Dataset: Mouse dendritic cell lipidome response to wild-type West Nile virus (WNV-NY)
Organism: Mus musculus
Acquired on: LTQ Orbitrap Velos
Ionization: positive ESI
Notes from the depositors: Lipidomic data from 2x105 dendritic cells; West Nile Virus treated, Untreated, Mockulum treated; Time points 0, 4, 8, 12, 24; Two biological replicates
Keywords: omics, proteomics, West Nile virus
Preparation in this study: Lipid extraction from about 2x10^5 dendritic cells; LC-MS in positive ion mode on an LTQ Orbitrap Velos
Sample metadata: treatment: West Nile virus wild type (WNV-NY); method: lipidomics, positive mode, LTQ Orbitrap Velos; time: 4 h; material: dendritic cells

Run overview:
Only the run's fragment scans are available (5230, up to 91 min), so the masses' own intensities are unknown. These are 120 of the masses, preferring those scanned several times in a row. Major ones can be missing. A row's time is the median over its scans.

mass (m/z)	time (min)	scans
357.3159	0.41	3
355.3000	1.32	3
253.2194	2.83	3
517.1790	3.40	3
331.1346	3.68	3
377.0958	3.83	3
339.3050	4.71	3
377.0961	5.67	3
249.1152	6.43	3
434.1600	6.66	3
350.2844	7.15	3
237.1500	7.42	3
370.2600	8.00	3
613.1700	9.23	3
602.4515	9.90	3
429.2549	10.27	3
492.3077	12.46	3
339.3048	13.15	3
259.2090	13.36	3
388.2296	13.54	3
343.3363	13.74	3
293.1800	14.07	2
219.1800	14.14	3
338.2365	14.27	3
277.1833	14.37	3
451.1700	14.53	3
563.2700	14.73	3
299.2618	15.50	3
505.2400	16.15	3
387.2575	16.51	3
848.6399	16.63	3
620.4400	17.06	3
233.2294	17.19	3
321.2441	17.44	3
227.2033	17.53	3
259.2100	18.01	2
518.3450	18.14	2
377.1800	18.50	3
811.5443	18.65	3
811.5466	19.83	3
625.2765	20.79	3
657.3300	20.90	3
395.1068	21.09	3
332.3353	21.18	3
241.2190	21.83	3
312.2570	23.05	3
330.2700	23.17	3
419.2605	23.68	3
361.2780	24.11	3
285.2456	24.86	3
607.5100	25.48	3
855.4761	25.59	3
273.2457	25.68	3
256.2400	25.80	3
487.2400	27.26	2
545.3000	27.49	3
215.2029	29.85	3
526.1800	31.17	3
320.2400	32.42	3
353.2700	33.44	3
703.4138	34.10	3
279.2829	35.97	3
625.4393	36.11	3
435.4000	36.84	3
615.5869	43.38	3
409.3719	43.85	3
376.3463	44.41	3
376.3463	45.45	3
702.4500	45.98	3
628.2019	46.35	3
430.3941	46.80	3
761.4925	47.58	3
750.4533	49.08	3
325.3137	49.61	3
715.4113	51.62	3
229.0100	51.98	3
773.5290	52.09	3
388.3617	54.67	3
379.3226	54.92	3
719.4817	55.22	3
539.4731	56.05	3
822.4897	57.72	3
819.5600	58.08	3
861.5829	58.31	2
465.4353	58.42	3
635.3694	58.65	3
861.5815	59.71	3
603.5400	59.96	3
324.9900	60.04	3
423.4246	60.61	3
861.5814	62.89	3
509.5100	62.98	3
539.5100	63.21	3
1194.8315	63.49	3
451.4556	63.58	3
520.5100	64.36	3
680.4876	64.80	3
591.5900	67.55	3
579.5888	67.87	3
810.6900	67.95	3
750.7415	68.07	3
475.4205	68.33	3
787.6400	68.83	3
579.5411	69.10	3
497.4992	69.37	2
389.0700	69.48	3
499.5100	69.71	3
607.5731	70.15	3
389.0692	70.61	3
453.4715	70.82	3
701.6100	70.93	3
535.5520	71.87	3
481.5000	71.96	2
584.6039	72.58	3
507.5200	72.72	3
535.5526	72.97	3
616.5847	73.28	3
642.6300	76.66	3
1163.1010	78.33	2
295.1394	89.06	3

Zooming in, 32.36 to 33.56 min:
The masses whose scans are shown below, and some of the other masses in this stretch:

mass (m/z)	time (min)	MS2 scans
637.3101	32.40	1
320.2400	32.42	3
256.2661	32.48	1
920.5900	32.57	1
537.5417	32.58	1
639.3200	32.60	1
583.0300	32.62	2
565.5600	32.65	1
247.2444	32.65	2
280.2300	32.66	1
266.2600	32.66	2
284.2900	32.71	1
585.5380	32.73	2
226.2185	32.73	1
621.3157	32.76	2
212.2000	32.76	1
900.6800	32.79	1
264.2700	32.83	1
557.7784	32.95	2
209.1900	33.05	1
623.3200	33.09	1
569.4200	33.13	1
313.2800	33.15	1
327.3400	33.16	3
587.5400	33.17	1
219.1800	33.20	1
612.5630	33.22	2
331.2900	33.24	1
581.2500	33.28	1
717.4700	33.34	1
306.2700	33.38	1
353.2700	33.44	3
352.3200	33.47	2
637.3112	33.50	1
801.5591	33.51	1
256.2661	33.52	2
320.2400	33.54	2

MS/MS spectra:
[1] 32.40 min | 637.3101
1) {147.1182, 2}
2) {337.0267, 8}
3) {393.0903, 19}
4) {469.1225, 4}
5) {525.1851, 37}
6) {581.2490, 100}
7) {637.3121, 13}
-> Mass differences fit C4H8 to 581.2490. Candidate ion formulas, none certain: C29H49O15+ 0.42. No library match.

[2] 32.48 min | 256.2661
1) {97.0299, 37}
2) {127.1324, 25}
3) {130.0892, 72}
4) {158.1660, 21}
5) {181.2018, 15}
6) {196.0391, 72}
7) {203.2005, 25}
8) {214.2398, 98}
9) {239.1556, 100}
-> Best ion formula, uncertain: C16H34NO+. A better scan would help confirm this.

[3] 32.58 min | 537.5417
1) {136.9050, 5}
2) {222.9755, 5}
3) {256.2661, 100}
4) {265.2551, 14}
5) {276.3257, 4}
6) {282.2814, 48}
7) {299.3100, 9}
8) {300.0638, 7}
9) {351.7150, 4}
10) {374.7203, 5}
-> Best ion formula, uncertain: C34H69N2O2+. A better scan would help confirm this. Confidence 0.55.
Peak formulas, by exact mass: 256.2661 C16H34NO+ | 265.2551 C18H33O+ | 282.2814 C18H36NO+ | 299.3100 C18H39N2O+

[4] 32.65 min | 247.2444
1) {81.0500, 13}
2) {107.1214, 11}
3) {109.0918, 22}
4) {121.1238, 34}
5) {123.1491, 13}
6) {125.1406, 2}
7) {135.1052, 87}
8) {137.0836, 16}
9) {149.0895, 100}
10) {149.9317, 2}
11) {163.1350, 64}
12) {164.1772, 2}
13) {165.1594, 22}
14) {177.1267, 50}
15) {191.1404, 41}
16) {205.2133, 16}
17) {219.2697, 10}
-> Ion formula C18H31+; adduct and structure open. A better scan would help confirm this. Some main peaks are unassigned, so the spectrum may be mixed.

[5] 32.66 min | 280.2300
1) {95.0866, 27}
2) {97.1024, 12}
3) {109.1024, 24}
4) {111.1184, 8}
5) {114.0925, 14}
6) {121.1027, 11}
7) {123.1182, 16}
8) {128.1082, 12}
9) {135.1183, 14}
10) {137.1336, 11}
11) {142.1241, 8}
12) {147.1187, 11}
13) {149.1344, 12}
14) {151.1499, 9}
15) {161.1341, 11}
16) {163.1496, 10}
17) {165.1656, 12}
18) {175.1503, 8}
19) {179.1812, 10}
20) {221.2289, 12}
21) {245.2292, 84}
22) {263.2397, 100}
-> By mass alone: 111.1184 C8H15+, 97.1024 C7H13+. Formula: undetermined. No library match.

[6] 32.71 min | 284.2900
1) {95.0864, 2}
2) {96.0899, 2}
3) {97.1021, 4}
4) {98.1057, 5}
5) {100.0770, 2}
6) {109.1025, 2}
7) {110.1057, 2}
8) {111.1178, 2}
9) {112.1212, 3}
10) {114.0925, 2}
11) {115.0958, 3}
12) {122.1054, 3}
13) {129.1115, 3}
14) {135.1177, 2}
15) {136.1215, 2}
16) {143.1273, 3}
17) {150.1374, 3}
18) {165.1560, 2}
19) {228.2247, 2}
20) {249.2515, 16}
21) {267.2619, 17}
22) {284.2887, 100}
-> Mass differences fit NH3 to 267.2619, H2O + NH3 to 249.2515. Formula: undetermined. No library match.

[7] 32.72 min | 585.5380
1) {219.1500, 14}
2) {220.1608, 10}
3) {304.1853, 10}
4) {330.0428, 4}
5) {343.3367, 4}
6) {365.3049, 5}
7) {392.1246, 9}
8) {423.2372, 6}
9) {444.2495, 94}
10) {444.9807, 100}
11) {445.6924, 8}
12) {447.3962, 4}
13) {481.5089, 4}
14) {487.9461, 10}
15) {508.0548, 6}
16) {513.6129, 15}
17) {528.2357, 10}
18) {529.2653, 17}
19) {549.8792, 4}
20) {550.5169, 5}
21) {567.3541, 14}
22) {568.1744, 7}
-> Best ion formula, uncertain: C36H70N2NaO2+. This ion alone may not settle the call. Some main peaks are unassigned, so the spectrum may be mixed.

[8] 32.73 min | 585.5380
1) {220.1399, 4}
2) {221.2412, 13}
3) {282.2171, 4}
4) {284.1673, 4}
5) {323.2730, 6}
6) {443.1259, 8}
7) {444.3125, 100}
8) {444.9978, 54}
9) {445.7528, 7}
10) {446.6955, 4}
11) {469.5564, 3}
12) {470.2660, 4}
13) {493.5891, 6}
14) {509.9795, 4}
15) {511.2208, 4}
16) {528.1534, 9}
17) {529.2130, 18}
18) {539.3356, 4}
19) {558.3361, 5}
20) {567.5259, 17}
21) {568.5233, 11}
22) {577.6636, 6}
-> Best ion formula, uncertain: C36H70N2NaO2+. This ion alone may not settle the call. Some main peaks are unassigned, so the spectrum may be mixed.

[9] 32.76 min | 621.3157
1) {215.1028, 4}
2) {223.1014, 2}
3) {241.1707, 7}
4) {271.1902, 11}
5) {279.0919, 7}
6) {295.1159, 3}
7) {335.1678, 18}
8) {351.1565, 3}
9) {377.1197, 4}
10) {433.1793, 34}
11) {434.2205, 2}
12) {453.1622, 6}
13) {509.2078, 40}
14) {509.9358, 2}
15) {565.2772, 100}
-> Ion formula C33H51O7P2+; adduct and structure open. A better scan would help confirm this. Some main peaks are unassigned, so the spectrum may be mixed.

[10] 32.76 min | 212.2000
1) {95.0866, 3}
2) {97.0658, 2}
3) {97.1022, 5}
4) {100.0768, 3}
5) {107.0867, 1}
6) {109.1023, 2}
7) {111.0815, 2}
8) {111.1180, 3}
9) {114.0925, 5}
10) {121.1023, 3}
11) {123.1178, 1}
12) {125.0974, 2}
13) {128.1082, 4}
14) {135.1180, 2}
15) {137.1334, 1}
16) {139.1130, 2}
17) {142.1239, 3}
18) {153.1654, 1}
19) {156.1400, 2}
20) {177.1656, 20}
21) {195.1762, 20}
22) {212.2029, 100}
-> C13H26NO+; most likely C13H25NO as [M+H]+. No structure assigned. Confidence 0.86.
Peak formulas, by exact mass: 95.0866 C7H11+ | 97.0658 C6H9O+ | 97.1022 C7H13+ | 100.0768 C5H10NO+ | 107.0867 C8H11+ | 109.1023 C8H13+ | 111.0815 C7H11O+ | 111.1180 C8H15+ | 114.0925 C6H12NO+ (loss of C7H14) | 123.1178 C9H15+ (loss of C4H11NO) | 125.0974 C8H13O+ (loss of C5H13N) | 128.1082 C7H14NO+ (loss of C6H12) | 135.1180 C10H15+ | 137.1334 C10H17+ (loss of C3H9NO) | 139.1130 C9H15O+ (loss of C4H11N) | 142.1239 C8H16NO+ (loss of C5H10) | 153.1654 C11H21+ (loss of C2H5NO) | 156.1400 C9H18NO+ (loss of C4H8) | 177.1656 C13H21+ (loss of H2O + NH3) | 195.1762 C13H23O+ (loss of NH3) | 212.2029 precursor

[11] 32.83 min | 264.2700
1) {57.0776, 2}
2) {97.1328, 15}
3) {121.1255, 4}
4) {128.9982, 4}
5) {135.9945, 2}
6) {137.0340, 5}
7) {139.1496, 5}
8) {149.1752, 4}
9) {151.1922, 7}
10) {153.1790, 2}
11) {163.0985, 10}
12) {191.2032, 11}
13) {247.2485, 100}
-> Best ion formula, uncertain: C18H34N+. This ion alone may not settle the call. Some main peaks are unassigned, so the spectrum may be mixed.

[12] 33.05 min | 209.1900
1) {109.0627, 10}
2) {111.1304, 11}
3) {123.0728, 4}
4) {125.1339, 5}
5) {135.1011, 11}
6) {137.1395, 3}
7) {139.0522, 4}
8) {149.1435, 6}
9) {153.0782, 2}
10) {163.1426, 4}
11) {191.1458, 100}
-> By mass alone: 125.1339 C9H17+. Formula: undetermined. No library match.

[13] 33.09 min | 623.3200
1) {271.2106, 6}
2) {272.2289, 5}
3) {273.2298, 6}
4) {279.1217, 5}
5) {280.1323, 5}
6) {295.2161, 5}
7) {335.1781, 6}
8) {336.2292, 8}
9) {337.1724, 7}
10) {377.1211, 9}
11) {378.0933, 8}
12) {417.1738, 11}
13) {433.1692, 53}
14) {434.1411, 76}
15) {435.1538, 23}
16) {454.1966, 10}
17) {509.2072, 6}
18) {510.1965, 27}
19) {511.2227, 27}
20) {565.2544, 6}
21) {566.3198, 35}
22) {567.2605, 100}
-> Best ion formula, uncertain: C33H51O7P2+. The selected precursor is its M+2 isotope peak. Confidence 0.52.

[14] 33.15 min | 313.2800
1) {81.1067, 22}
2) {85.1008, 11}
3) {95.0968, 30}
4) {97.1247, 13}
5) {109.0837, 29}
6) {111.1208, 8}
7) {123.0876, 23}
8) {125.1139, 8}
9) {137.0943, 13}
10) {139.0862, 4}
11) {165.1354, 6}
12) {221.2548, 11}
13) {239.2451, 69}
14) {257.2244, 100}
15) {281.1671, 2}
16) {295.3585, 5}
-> Best ion formula, uncertain: C19H37O3+. A better scan would help confirm this. Some main peaks are unassigned, so the spectrum may be mixed.

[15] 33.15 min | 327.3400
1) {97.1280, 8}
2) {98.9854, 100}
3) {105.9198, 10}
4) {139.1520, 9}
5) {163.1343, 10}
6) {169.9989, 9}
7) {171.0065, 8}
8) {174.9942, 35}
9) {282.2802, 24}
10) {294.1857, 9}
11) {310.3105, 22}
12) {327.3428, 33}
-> Mass differences fit C2H7N to 282.2802. Formula: undetermined. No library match.

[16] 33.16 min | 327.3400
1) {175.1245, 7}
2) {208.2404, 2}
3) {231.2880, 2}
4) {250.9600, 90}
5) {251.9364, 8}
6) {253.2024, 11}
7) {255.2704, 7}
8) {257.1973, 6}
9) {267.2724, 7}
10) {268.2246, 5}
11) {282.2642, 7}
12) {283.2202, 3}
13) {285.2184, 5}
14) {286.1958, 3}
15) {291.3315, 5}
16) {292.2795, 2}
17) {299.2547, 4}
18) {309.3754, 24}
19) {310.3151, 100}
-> Best ion formula, uncertain: C20H43N2O+. Some main peaks are unassigned, so the spectrum may be mixed.

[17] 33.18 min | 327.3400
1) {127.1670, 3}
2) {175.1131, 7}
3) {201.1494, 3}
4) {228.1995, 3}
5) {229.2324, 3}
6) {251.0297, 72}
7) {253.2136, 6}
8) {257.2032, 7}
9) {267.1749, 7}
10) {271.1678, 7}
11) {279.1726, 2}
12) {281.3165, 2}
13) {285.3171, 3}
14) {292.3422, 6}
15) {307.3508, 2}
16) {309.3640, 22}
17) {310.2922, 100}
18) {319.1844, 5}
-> Best ion formula, uncertain: C20H43N2O+. A better scan would help confirm this. Some main peaks are unassigned, so the spectrum may be mixed.

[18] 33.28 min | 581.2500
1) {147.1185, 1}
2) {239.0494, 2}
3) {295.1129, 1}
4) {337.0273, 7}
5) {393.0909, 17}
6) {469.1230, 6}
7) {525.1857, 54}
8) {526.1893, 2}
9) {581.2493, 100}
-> Mass differences fit C4H8 to 525.1857. Candidate ion formulas, none certain: C25H41O15+ 0.41. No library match.

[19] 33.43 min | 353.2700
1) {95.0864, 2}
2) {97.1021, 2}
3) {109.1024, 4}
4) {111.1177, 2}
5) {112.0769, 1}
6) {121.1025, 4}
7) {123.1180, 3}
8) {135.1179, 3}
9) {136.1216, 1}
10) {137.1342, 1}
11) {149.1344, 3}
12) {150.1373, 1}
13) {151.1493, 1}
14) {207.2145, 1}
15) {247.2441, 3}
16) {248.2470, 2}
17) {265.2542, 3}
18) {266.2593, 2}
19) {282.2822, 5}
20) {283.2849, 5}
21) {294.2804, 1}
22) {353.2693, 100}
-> Mass differences fit C6H10O4 to 207.2145. By mass alone: 111.1177 C8H15+, 97.1021 C7H13+. Formula: undetermined. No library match.

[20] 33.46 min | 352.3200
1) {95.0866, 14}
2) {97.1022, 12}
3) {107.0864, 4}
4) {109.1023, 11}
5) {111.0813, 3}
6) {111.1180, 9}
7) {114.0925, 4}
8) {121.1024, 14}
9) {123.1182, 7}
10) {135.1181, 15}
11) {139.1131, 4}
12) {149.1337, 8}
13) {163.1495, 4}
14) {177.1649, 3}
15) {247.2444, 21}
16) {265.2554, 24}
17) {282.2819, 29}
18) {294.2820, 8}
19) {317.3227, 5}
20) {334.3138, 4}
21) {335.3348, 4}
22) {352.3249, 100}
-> C22H42NO2+; most likely C22H41NO2 as [M+H]+. No structure assigned. Confidence 0.72.
Peak formulas, by exact mass: 95.0866 C7H11+ | 97.1022 C7H13+ | 107.0864 C8H11+ | 109.1023 C8H13+ | 111.0813 C7H11O+ | 111.1180 C8H15+ | 114.0925 C6H12NO+ | 121.1024 C9H13+ | 123.1182 C9H15+ | 135.1181 C10H15+ | 139.1131 C9H15O+ | 149.1337 C11H17+ | 163.1495 C12H19+ | 177.1649 C13H21+ | 247.2444 C18H31+ | 265.2554 C18H33O+ (loss of C4H9NO) | 282.2819 C18H36NO+ (loss of C4H6O) | 294.2820 C19H36NO+ (loss of C3H6O) | 334.3138 C22H40NO+ (loss of H2O) | 352.3249 precursor

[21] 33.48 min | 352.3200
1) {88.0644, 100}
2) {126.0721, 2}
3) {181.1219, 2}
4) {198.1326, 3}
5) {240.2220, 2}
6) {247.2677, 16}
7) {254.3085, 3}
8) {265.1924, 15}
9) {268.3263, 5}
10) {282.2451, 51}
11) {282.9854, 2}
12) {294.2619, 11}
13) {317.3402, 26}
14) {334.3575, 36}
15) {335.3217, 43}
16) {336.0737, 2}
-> Best ion formula, uncertain: C22H42NO2+. A better scan would help confirm this. Some main peaks are unassigned, so the spectrum may be mixed.

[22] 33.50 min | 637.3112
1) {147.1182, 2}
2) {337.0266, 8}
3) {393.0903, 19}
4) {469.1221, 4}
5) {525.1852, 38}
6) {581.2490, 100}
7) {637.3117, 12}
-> Mass differences fit C4H8 to 581.2490. Candidate ion formulas, none certain: C29H49O15+ 0.42. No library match.

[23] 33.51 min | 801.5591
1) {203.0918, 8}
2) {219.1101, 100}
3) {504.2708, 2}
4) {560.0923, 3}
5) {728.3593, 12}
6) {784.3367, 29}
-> Best ion formula, uncertain: C48H73N4O6+. This ion alone may not settle the call. Confidence 0.67.
Peak formulas, by exact mass: 219.1101 C7H15N4O4+

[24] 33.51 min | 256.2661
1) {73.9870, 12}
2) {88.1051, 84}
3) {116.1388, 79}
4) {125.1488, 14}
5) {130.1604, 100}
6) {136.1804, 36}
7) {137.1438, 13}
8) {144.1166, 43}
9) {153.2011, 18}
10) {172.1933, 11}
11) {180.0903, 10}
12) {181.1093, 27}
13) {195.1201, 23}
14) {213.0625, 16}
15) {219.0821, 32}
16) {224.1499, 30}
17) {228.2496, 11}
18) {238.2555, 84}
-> Mass differences fit H2O to 238.2555. By mass alone: 130.1604 C8H20N+. Formula: undetermined. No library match.

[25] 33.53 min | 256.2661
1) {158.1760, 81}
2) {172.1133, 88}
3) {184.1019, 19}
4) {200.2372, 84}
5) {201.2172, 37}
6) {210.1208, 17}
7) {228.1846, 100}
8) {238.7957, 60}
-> Best ion formula, uncertain: C16H34NO+. A better scan would help confirm this.

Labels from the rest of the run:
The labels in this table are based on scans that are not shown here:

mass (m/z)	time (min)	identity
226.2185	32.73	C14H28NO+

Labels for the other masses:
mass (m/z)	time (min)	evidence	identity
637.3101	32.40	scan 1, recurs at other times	unknown (perhaps background, or a peak's tail)
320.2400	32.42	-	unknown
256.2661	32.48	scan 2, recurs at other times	tentatively C16H34NO+ (perhaps background, or a peak's tail)
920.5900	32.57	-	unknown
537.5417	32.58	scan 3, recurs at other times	tentatively C34H69N2O2+ (perhaps background, or a peak's tail)
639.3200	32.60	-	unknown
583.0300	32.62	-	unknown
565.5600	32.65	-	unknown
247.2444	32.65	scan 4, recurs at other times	probably C18H31+ (the spectrum may be mixed) (perhaps background, or a peak's tail)
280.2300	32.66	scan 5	unknown
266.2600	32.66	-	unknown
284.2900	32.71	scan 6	unknown
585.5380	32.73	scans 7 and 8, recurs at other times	tentatively C36H70N2NaO2+ (the spectrum may be mixed) (perhaps background, or a peak's tail)
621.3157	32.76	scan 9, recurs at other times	probably C33H51O7P2+ (the spectrum may be mixed) (perhaps background, or a peak's tail)
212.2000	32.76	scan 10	probably C13H25NO [M+H]+
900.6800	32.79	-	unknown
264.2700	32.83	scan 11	tentatively C18H34N+ (the spectrum may be mixed)
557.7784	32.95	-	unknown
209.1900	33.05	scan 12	unknown
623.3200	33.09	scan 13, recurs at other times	perhaps an isotope peak of C33H51O7P2+ (perhaps background, or a peak's tail)
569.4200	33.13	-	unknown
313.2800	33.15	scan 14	tentatively C19H37O3+ (the spectrum may be mixed)
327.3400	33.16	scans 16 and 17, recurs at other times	tentatively C20H43N2O+ (the spectrum may be mixed) (perhaps background, or a peak's tail)
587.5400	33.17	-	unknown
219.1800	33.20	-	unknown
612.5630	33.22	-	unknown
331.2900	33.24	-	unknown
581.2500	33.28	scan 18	unknown
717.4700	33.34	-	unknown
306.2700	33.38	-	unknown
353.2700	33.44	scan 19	unknown
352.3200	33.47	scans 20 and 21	probably C22H41NO2 [M+H]+
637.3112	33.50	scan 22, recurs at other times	unknown (perhaps background, or a peak's tail)
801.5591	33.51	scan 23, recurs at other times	tentatively C48H73N4O6+ (perhaps background, or a peak's tail)
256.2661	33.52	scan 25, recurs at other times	tentatively C16H34NO+ (perhaps background, or a peak's tail)
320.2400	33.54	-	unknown